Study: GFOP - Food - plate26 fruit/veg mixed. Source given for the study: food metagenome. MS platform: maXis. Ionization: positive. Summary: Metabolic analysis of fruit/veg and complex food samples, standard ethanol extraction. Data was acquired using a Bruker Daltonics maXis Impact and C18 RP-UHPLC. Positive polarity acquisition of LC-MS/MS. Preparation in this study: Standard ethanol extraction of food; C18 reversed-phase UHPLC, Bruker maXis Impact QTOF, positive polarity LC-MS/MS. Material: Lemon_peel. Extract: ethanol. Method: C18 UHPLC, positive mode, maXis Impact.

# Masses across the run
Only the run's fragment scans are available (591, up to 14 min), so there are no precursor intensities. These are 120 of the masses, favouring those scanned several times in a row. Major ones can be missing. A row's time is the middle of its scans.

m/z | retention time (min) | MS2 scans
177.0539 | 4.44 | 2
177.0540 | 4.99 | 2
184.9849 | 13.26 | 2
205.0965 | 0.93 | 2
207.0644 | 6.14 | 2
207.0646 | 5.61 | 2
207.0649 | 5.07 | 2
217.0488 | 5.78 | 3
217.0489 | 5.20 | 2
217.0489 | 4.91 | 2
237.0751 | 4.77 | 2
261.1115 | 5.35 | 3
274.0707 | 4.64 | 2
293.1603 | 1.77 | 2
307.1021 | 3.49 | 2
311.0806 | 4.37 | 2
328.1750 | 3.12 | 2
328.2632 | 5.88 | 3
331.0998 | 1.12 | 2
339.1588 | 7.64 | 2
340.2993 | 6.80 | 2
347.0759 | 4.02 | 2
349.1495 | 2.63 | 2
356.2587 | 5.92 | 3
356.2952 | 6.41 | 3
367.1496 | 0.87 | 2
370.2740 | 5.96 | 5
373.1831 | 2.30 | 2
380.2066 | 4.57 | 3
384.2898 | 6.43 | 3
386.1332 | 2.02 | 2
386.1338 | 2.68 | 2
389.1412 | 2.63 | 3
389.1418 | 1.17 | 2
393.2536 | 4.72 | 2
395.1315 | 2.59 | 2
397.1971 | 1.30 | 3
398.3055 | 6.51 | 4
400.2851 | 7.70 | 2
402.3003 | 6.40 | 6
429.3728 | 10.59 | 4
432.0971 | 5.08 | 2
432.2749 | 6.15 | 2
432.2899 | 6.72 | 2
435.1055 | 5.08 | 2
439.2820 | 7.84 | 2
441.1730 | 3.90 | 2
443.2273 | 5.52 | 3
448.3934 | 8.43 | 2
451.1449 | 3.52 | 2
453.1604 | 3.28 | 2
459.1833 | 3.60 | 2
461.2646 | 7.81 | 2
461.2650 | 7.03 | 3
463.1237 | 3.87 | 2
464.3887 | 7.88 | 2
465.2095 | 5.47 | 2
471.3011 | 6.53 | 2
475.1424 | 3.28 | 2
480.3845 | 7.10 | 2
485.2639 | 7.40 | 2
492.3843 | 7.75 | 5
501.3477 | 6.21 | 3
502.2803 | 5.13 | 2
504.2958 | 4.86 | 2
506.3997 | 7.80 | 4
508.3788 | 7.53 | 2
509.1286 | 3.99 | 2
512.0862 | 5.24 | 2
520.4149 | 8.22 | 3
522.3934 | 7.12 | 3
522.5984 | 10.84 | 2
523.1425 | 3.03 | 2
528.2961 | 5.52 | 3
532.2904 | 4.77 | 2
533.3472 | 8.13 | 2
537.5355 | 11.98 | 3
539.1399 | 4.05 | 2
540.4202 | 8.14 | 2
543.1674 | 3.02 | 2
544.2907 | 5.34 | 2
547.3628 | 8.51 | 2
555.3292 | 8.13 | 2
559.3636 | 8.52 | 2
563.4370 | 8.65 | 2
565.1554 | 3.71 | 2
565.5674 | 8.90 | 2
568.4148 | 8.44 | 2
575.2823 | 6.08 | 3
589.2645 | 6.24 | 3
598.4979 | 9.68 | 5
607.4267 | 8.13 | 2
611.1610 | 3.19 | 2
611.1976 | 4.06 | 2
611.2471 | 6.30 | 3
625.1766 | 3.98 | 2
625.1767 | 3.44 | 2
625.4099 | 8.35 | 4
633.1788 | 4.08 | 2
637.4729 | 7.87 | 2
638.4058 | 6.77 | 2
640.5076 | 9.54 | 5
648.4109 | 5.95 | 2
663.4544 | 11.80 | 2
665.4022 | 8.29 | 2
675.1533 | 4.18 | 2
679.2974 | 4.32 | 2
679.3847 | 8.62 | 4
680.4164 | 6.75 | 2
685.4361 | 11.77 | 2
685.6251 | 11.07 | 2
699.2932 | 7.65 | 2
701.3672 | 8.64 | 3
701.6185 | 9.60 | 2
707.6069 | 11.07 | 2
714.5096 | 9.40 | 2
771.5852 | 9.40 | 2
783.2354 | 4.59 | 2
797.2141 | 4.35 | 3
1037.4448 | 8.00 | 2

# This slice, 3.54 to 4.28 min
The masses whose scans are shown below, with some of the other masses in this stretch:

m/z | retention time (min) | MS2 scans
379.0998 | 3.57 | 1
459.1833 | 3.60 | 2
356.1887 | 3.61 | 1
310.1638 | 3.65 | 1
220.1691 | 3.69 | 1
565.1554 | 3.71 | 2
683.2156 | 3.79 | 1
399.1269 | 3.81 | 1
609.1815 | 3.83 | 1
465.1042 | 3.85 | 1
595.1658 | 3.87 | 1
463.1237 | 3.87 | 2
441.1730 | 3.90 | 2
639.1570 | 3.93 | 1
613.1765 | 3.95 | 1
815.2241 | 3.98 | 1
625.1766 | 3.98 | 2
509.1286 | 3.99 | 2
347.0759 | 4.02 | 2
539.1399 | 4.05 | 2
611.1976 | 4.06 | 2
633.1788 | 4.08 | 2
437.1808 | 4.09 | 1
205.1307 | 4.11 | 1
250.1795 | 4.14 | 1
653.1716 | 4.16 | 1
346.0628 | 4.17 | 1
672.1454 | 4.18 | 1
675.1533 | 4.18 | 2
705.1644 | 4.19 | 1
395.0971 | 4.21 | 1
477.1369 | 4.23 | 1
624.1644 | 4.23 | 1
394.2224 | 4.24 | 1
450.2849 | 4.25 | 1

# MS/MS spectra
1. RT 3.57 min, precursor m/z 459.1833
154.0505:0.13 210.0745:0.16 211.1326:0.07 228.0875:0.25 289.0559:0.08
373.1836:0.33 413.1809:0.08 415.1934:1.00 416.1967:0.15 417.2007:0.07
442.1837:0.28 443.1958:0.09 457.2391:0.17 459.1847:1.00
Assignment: Neutral losses: CO2 to 415.1934, C3H2O3 to 373.1836. Formula: undetermined. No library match.

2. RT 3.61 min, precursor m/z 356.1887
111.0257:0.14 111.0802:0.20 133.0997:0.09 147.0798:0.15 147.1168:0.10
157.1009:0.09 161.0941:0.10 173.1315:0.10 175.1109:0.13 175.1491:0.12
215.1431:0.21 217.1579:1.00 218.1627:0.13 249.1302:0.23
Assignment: Composition C18H30NO4S+; not identified further. Estimated probability 0.93.
Assigned peaks: 249.1302 = C15H21OS+ | 217.1579 = C15H21O+ | 215.1431 = C15H19O+ | 175.1109 = C12H15O+ | 173.1315 = C13H17+ | 157.1009 = C12H13+ | 147.1168 = C11H15+ | 147.0798 = C10H11O+ | 133.0997 = C10H13+ | 111.0802 = C7H11O+ | 111.0257 = C6H7S+

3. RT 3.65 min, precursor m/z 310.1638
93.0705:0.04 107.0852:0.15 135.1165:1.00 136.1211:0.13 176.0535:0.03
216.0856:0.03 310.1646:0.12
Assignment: Best ion formula, uncertain: C16H24NO5+. Estimated probability 0.53.
Assigned peaks: 310.1646 = precursor | 135.1165 = C10H15+ | 107.0852 = C8H11+

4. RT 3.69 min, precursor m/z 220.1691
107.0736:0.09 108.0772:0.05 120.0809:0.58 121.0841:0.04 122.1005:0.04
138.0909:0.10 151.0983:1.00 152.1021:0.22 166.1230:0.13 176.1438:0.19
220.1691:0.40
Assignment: Ion C14H22NO+, likely [M+H]+ of C14H21NO; structure open. Estimated probability 0.92.
Assigned peaks: 220.1691 = precursor | 176.1438 = C12H18N+ | 166.1230 = C10H16NO+ | 138.0909 = C8H12NO+ | 120.0809 = C8H10N+

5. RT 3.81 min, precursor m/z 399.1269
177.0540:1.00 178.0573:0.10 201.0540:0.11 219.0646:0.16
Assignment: Ion C18H23O10+, likely [M+H]+ of C18H22O10; structure open. Estimated probability 0.98.
Assigned peaks: 219.0646 = C12H11O4+ | 201.0540 = C12H9O3+ | 177.0540 = C10H9O3+
Chance of each structure for C18H22O10 [M+H]+: Picraquassioside A, COc1c(CCC(=O)O)c(OC2OC(CO)C(O)C(O)C2O)cc2occc12: 0.07 | COc1cc2occc2c(OC2OC(CO)C(O)C(O)C2O)c1CCC(=O)O: 0.04 | something else: 0.89

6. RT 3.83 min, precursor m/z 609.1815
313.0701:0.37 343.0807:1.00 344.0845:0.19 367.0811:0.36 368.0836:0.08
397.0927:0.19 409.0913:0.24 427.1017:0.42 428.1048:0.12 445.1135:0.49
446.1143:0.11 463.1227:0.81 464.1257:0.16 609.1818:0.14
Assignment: [M+H]+ of C28H32O15; a weak lead is Diosmetin 8-C-(2''-rhamnosylglucoside), COc1ccc(-c2cc(=O)c3c(O)cc(O)c(C4OC(CO)C(O)C(O)C4OC4OC(C)C(O)C(O)C4O)c3o2)cc1O or something close to it. Estimated probability 0.52.
Assigned peaks: 609.1818 = precursor | 463.1227 = C22H23O11+ | 427.1017 = C22H19O9+ | 397.0927 = C21H17O8+ | 367.0811 = C20H15O7+ | 343.0807 = C18H15O7+ | 313.0701 = C17H13O6+

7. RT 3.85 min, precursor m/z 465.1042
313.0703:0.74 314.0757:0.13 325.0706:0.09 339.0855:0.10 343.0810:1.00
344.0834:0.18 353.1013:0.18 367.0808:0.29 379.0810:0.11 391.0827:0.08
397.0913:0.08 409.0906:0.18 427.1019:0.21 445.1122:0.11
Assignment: Level 3: related to the [M+H]+ ion of Isoscoparin, COc1cc(-c2cc(=O)c3c(O)c(C4OC(CO)C(O)C(O)C4O)c(O)cc3o2)ccc1O, with +O -CH2 (+1.9793 Da). (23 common, 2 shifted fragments) So [M+H]+ of C21H20O12. Treat the relationship as a lead only.
Assigned peaks: 367.0808 = C20H15O7+ | 353.1013 = C20H17O6+ | 343.0810 = C18H15O7+ | 339.0855 = C19H15O6+ | 325.0706 = C18H13O6+ | 313.0703 = C17H13O6+

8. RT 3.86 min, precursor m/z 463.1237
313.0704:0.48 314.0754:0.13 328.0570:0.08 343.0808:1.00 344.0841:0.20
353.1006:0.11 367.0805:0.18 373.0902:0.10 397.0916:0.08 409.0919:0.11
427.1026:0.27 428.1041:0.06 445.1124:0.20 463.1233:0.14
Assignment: Composition C22H23O11+; not identified further. Estimated probability 1.00.
Assigned peaks: 463.1233 = precursor | 445.1124 = C22H21O10+ | 427.1026 = C22H19O9+ | 409.0919 = C22H17O8+ | 397.0916 = C21H17O8+ | 373.0902 = C19H17O8+ | 367.0805 = C20H15O7+ | 353.1006 = C20H17O6+ | 343.0808 = C18H15O7+ | 313.0704 = C17H13O6+

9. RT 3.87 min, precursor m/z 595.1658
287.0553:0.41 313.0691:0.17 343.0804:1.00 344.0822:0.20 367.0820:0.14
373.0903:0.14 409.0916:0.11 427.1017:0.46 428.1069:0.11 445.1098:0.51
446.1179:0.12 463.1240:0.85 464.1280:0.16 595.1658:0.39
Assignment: Composition C27H31O15+; not identified further. Estimated probability 1.00.
Assigned peaks: 595.1658 = precursor | 463.1240 = C22H23O11+ | 445.1098 = C22H21O10+ | 427.1017 = C22H19O9+ | 373.0903 = C19H17O8+ | 367.0820 = C20H15O7+ | 343.0804 = C18H15O7+ | 313.0691 = C17H13O6+ | 287.0553 = C15H11O6+

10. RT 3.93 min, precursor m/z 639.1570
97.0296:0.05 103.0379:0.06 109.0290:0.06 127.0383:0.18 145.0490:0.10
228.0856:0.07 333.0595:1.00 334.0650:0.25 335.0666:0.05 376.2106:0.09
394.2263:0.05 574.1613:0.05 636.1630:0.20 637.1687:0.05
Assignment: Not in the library, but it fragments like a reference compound (CC(O)(CC(=O)O)CC(=O)OCC1OC(Oc2c(-c3ccc(O)cc3)oc3cc(O)cc(O)c3c2=O)C(O)C(O)C1O) offset by +46.0055 = +CH2O2. 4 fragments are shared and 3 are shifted. Formula C28H30O17, [M+H]+. The link is tentative.
Assigned peaks: 333.0595 = C16H13O8+ | 145.0490 = C6H9O4+ | 127.0383 = C6H7O3+ | 109.0290 = C6H5O2+ | 103.0379 = C4H7O3+

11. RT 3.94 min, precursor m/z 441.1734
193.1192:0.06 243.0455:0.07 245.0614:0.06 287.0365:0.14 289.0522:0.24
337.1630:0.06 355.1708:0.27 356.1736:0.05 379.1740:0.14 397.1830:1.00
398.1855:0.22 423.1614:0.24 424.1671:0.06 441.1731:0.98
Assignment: Composition C19H30NaO10+; not identified further. May be an in-source fragment. Estimated probability 1.00.
Assigned peaks: 441.1731 = precursor | 423.1614 = C19H28NaO9+ | 397.1830 = C18H30NaO8+ | 379.1740 = C18H28NaO7+ | 355.1708 = C16H28NaO7+ | 245.0614 = C8H14NaO7+ | 243.0455 = C8H12NaO7+ | 193.1192 = C10H18NaO2+

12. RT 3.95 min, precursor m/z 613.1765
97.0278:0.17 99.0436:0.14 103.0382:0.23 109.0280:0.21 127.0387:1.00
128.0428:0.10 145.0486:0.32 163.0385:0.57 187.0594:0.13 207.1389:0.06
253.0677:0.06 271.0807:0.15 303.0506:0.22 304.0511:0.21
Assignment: Composition C27H33O16+; not identified further. Estimated probability 0.97.
Assigned peaks: 303.0506 = C15H11O7+ | 271.0807 = C12H15O7+ | 253.0677 = C12H13O6+ | 187.0594 = C8H11O5+ | 163.0385 = C9H7O3+ | 145.0486 = C6H9O4+ | 127.0387 = C6H7O3+ | 109.0280 = C6H5O2+ | 103.0382 = C4H7O3+ | 99.0436 = C5H7O2+ | 97.0278 = C5H5O2+

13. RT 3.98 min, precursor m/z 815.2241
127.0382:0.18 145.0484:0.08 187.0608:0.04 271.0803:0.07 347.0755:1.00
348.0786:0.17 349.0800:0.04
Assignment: Composition C35H43O22+; not identified further. Estimated probability 0.97.
Assigned peaks: 347.0755 = C17H15O8+ | 271.0803 = C12H15O7+ | 187.0608 = C8H11O5+ | 145.0484 = C6H9O4+ | 127.0382 = C6H7O3+

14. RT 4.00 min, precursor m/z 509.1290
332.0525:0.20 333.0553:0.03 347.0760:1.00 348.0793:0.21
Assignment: Ion C23H25O13+, likely [M+H]+ of C23H24O13; structure open. Estimated probability 0.98. Likely class: Flavonoids.
Assigned peaks: 347.0760 = C17H15O8+

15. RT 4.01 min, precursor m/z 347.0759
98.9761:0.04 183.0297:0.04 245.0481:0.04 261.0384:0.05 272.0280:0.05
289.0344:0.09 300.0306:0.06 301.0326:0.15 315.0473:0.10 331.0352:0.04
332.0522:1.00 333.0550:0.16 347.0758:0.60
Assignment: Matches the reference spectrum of Limocitrin. Formula C17H14O8, ion [M+H]+, structure c1cc(O)c(OC)cc1-c1oc2c(OC)c(O)cc(O)c2c(=O)c1O.
Assigned peaks: 347.0758 = precursor | 315.0473 = C16H11O7+ | 301.0326 = C15H9O7+ | 289.0344 = C14H9O7+

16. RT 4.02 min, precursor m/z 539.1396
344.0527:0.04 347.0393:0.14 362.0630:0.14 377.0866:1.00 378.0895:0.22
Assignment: Ion C24H27O14+, likely [M+H]+ of C24H26O14; structure open. Estimated probability 0.98. Likely class: Flavonoids.
Assigned peaks: 377.0866 = C18H17O9+ | 347.0393 = C16H11O9+
Chance of each structure for C24H26O14 [M+H]+: COc1cc(-c2oc3c(OC)c(O)c(OC)c(O)c3c(=O)c2OC2OC(CO)C(O)C(O)C2O)ccc1O: 0.14 | Isolimocitrol 3-glucoside, COc1ccc(-c2oc3c(OC)c(O)c(OC)c(O)c3c(=O)c2OC2OC(CO)C(O)C(O)C2O)cc1O: 0.06 | something else: 0.80

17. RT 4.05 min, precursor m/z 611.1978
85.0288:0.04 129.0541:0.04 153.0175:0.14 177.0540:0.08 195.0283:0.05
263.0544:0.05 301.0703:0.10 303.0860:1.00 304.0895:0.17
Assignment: [M+H]+ of C28H34O15; a weak lead is Hesperidin, COc1ccc(C2CC(=O)c3c(O)cc(OC4OC(COC5OC(C)C(O)C(O)C5O)C(O)C(O)C4O)cc3O2)cc1O or something close to it. Estimated probability 0.52.
Assigned peaks: 303.0860 = C16H15O6+ | 301.0703 = C16H13O6+ | 263.0544 = C13H11O6+ | 195.0283 = C9H7O5+ | 177.0540 = C10H9O3+ | 153.0175 = C7H5O4+ | 129.0541 = C6H9O3+ | 85.0288 = C4H5O2+

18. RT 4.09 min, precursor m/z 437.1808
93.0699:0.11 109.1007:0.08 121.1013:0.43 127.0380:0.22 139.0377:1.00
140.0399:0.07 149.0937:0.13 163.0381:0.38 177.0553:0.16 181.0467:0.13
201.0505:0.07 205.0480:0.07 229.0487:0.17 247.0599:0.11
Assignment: Best ion formula, uncertain: C22H29O9+. Estimated probability 0.69.
Assigned peaks: 247.0599 = C13H11O5+ | 229.0487 = C13H9O4+ | 205.0480 = C11H9O4+ | 177.0553 = C10H9O3+ | 163.0381 = C9H7O3+ | 139.0377 = C7H7O3+ | 127.0380 = C6H7O3+ | 121.1013 = C9H13+ | 109.1007 = C8H13+ | 93.0699 = C7H9+

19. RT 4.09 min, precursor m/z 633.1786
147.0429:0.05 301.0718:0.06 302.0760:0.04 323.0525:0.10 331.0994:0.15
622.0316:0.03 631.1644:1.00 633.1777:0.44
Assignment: Appears at about the same time as scan 17, and the two masses fit one molecule, C28H34O15, as [M+H]+ there and [M+Na]+ here. So this ion is probably C28H34NaO15+.

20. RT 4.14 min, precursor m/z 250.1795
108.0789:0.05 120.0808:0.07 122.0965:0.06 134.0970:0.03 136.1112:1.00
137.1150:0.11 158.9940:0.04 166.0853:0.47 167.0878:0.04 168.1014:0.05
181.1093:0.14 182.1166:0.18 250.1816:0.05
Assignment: Ion C15H24NO2+, likely [M+H]+ of C15H23NO2; structure open. Estimated probability 0.95.
Assigned peaks: 250.1816 = precursor | 182.1166 = C10H16NO2+ | 168.1014 = C9H14NO2+ | 166.0853 = C9H12NO2+ | 136.1112 = C9H14N+ | 122.0965 = C8H12N+ | 120.0808 = C8H10N+

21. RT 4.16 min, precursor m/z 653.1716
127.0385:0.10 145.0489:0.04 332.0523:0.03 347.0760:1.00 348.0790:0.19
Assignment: Composition C29H33O17+; not identified further. Estimated probability 1.00.
Assigned peaks: 347.0760 = C17H15O8+ | 127.0385 = C6H7O3+

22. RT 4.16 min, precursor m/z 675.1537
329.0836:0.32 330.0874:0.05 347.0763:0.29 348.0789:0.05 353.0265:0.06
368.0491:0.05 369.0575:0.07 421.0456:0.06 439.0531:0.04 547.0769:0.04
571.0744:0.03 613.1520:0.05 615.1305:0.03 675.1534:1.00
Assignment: Ion C29H32NaO17+, likely [M+Na]+ of C29H32O17; structure open. Estimated probability 0.75. Likely class: Flavonoids.
Assigned peaks: 675.1534 = precursor | 615.1305 = C27H28NaO15+ | 613.1520 = C28H30NaO14+ | 421.0456 = C11H17O17+ | 347.0763 = C17H15O8+

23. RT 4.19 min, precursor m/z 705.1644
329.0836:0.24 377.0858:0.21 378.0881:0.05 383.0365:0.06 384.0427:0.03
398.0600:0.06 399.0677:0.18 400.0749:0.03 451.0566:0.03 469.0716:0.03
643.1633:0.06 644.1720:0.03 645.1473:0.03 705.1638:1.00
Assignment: Ion C30H34NaO18+, likely [M+Na]+ of C30H34O18; structure open. Estimated probability 0.96.
Assigned peaks: 705.1638 = precursor | 645.1473 = C30H29O16+ | 643.1633 = C29H32NaO15+ | 451.0566 = C12H19O18+

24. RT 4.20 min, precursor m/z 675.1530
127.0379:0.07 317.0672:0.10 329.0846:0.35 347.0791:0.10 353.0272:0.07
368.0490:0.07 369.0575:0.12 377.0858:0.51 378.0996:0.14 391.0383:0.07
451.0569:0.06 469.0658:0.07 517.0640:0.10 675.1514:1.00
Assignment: [M+Na]+ of C29H32O17; a weak lead is COc1cc(-c2oc3c(OC)c(O)cc(O)c3c(=O)c2OC2OC(COC(=O)CC(C)(O)CC(=O)O)C(O)C(O)C2O)ccc1O or something close to it. Estimated probability 0.51.
Assigned peaks: 675.1514 = precursor | 391.0383 = C19H12NaO8+ | 127.0379 = C6H7O3+
Chance of each structure for C29H32O17 [M+Na]+: COc1cc(-c2oc3c(OC)c(O)cc(O)c3c(=O)c2OC2OC(COC(=O)CC(C)(O)CC(=O)O)C(O)C(O)C2O)ccc1O: 0.28 | COc1cc(-c2oc3cc(O)cc(O)c3c(=O)c2OC2OC(COC(=O)CC(C)(O)CC(=O)O)C(O)C(O)C2O)cc(OC)c1O (in silico): 0.08 | something else: 0.64

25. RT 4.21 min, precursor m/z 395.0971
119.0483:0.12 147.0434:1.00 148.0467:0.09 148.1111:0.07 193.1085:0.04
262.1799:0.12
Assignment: Best ion formula, uncertain: C18H19O10+. Estimated probability 0.85.
Assigned peaks: 147.0434 = C9H7O2+ | 119.0483 = C8H7O+

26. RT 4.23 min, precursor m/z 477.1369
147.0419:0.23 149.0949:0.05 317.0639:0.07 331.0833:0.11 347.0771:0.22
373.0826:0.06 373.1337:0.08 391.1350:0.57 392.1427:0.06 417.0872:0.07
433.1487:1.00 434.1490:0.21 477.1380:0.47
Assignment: Ion C21H26NaO11+, likely [M+Na]+ of C21H26O11; structure open. Estimated probability 0.94.
Assigned peaks: 477.1380 = precursor | 433.1487 = C20H26NaO9+ | 391.1350 = C18H24NaO8+ | 347.0771 = C17H15O8+ | 149.0949 = C10H13O+ | 147.0419 = C7H8NaO2+

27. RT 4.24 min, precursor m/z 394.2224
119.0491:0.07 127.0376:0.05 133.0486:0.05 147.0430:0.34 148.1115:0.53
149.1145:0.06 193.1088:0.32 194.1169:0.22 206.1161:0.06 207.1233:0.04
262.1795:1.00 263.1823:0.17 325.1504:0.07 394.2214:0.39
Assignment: Neutral losses: C5H8O4 to 262.1795. Formula candidates: C21H32NO6+, score 0.69. Under C21H32NO6+: fragment formulas: 262.1795 C16H24NO2+, 206.1161 C12H16NO2+, 194.1169 C11H16NO2+, 147.0430 C9H7O2+, 133.0486 C5H9O4+, 127.0376 C6H7O3+, 119.0491 C8H7O+. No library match.

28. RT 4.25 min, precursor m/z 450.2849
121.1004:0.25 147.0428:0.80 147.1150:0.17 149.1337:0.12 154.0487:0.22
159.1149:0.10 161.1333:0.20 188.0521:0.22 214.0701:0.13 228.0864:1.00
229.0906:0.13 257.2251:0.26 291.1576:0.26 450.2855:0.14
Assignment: Small ions: 121.1004 C9H13+. Formula: undetermined. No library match.

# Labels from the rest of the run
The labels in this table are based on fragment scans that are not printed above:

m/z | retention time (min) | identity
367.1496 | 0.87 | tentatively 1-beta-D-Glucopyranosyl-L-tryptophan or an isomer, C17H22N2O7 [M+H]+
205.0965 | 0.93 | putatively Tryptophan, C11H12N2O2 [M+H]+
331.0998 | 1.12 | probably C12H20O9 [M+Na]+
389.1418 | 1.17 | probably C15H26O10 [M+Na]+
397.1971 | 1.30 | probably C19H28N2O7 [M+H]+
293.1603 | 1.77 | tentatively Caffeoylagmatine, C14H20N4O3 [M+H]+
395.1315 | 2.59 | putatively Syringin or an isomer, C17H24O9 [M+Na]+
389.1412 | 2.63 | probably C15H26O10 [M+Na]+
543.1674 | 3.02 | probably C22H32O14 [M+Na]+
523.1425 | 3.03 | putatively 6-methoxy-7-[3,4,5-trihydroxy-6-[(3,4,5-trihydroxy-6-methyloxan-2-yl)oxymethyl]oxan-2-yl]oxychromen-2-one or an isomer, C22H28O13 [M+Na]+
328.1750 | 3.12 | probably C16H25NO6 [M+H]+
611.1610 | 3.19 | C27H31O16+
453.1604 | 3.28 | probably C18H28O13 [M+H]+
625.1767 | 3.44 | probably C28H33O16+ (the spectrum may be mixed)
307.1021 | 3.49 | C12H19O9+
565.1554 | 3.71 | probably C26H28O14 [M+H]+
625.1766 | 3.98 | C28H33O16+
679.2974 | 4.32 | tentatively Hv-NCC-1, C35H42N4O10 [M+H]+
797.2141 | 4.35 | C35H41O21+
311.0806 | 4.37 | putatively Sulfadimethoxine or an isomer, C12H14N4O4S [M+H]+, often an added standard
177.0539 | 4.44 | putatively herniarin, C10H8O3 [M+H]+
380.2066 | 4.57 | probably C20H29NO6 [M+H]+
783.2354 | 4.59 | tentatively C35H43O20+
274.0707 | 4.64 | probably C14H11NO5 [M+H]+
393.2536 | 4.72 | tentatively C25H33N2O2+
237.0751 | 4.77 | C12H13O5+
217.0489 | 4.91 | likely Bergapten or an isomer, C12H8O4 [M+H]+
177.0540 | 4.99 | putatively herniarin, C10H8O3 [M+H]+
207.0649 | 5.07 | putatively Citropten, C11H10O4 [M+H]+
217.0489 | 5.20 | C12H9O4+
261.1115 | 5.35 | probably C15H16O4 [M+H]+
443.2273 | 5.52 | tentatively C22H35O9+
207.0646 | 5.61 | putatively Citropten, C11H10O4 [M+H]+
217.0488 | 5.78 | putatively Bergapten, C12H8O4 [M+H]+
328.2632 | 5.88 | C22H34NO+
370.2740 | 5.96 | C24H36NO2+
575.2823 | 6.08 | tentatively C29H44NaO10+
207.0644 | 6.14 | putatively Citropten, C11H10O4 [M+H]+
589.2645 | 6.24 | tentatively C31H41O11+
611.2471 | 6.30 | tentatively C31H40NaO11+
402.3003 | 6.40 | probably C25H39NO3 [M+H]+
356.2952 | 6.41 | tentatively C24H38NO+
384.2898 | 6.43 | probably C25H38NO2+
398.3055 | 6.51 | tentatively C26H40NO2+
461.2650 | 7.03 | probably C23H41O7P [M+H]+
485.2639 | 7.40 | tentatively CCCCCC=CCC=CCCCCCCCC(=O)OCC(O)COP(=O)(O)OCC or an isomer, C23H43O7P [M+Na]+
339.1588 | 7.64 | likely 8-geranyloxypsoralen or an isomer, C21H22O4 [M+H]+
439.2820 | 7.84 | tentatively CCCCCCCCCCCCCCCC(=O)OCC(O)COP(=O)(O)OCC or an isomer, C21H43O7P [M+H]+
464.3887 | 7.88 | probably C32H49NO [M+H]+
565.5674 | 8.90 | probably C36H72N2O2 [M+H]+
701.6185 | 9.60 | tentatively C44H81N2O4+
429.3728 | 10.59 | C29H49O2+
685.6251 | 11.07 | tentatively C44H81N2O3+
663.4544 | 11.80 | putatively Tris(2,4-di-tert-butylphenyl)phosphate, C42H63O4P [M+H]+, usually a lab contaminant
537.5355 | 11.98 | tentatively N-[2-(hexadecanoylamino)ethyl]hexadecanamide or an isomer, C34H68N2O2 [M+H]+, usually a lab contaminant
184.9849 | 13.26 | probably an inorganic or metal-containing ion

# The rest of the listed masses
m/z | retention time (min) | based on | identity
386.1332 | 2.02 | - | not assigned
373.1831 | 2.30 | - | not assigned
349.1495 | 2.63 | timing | probably [M+H-H2O]+ of the molecule that gives 389.1412 (C15H26O10)
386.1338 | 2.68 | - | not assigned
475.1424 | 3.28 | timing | probably [M+Na]+ of the molecule that gives 453.1604 (C18H28O13)
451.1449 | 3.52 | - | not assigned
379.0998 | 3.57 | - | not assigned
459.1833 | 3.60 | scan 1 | not assigned
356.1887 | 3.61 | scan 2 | C18H30NO4S+
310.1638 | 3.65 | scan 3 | tentatively C16H24NO5+
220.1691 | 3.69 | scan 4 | probably C14H21NO [M+H]+
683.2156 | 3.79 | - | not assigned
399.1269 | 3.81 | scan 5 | probably C18H22O10 [M+H]+
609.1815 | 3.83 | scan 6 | tentatively Diosmetin 8-C-(2''-rhamnosylglucoside) or an isomer, C28H32O15 [M+H]+
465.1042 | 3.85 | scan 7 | probably C21H20O12 [M+H]+
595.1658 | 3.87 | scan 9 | C27H31O15+
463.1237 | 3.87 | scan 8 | C22H23O11+
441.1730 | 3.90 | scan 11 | C19H30NaO10+
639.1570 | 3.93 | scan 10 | probably C28H30O17 [M+H]+
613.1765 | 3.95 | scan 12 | C27H33O16+
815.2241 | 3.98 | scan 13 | C35H43O22+
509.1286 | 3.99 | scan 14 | probably C23H24O13 [M+H]+
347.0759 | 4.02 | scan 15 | putatively Limocitrin, C17H14O8 [M+H]+
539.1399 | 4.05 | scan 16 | probably C24H26O14 [M+H]+
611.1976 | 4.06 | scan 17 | tentatively Hesperidin or an isomer, C28H34O15 [M+H]+
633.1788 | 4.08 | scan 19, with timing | probably [M+Na]+ of the molecule that gives 611.1976 (tentatively Hesperidin or an isomer)
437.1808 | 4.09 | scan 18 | tentatively C22H29O9+
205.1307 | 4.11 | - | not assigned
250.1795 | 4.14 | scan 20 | probably C15H23NO2 [M+H]+
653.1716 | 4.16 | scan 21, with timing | probably [M+H]+ of the molecule that gives 675.1533 (C29H32O17)
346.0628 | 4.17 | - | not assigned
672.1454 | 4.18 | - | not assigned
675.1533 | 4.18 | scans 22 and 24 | tentatively COc1cc(-c2oc3c(OC)c(O)cc(O)c3c(=O)c2OC2OC(COC(=O)CC(C)(O)CC(=O)O)C(O)C(O)C2O)ccc1O or an isomer, C29H32O17 [M+Na]+
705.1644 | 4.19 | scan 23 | probably C30H34O18 [M+Na]+
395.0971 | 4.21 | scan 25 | tentatively C18H19O10+
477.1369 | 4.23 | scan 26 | probably C21H26O11 [M+Na]+
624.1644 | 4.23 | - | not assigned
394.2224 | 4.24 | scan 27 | not assigned
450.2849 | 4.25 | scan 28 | not assigned
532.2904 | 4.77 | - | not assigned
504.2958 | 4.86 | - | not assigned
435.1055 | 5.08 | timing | probably [2M+Na]+ of the molecule that gives 207.0649 (putatively Citropten)
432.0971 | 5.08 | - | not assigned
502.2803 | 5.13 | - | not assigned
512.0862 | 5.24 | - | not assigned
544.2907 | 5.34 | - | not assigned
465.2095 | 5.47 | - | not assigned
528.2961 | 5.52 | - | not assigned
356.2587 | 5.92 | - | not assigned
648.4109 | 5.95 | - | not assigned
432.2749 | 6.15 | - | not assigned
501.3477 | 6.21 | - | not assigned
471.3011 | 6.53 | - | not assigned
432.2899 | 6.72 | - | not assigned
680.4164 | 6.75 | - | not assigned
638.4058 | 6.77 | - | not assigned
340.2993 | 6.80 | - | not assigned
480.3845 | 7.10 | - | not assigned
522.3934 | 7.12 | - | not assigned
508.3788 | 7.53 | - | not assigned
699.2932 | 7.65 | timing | probably [2M+Na]+ of the molecule that gives 339.1588 (likely 8-geranyloxypsoralen or an isomer)
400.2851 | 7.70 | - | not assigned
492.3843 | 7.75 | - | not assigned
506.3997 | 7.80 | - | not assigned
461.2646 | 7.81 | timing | probably [M+Na]+ of the molecule that gives 439.2820 (tentatively CCCCCCCCCCCCCCCC(=O)OCC(O)COP(=O)(O)OCC or an isomer)
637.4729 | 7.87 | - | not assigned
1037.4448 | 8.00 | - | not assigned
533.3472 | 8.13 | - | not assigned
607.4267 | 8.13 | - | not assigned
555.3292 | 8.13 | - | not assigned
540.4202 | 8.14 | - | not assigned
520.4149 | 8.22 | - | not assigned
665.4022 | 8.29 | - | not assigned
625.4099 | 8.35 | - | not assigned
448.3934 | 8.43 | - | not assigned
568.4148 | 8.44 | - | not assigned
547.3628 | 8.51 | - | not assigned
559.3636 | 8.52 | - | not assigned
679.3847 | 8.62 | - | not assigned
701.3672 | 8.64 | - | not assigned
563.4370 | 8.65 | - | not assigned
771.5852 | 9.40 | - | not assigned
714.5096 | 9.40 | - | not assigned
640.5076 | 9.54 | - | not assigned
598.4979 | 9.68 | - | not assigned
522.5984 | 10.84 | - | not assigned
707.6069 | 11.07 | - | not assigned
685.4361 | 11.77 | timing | probably [M+Na]+ of the molecule that gives 663.4544 (putatively Tris(2,4-di-tert-butylphenyl)phosphate), usually a lab contaminant

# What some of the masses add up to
- At 2.63 min, 2 masses probably come from one molecule, C15H26O10: 389.1412 [M+Na]+ and 349.1495 [M+H-H2O]+.
- At 3.28 min, 2 masses probably come from one molecule, C18H28O13: 453.1604 [M+H]+ and 475.1424 [M+Na]+.
- At 4.06 min, 2 masses probably come from one molecule, tentatively Hesperidin or an isomer (C28H34O15): 611.1976 [M+H]+ and 633.1788 [M+Na]+.
- At 4.18 min, 2 masses probably come from one molecule, tentatively COc1cc(-c2oc3c(OC)c(O)cc(O)c3c(=O)c2OC2OC(COC(=O)CC(C)(O)CC(=O)O)C(O)C(O)C2O)ccc1O or an isomer (C29H32O17): 675.1533 [M+Na]+ and 653.1716 [M+H]+.
- At 5.07 min, 2 masses probably come from one molecule, putatively Citropten (C11H10O4): 207.0649 [M+H]+ and 435.1055 [2M+Na]+.
- At 7.64 min, 2 masses probably come from one molecule, likely 8-geranyloxypsoralen or an isomer (C21H22O4): 339.1588 [M+H]+ and 699.2932 [2M+Na]+.
- At 7.84 min, 2 masses probably come from one molecule, tentatively CCCCCCCCCCCCCCCC(=O)OCC(O)COP(=O)(O)OCC or an isomer (C21H43O7P): 439.2820 [M+H]+ and 461.2646 [M+Na]+.
- At 11.80 min, 2 masses probably come from one molecule, putatively Tris(2,4-di-tert-butylphenyl)phosphate (C42H63O4P), usually a lab contaminant: 663.4544 [M+H]+ and 685.4361 [M+Na]+.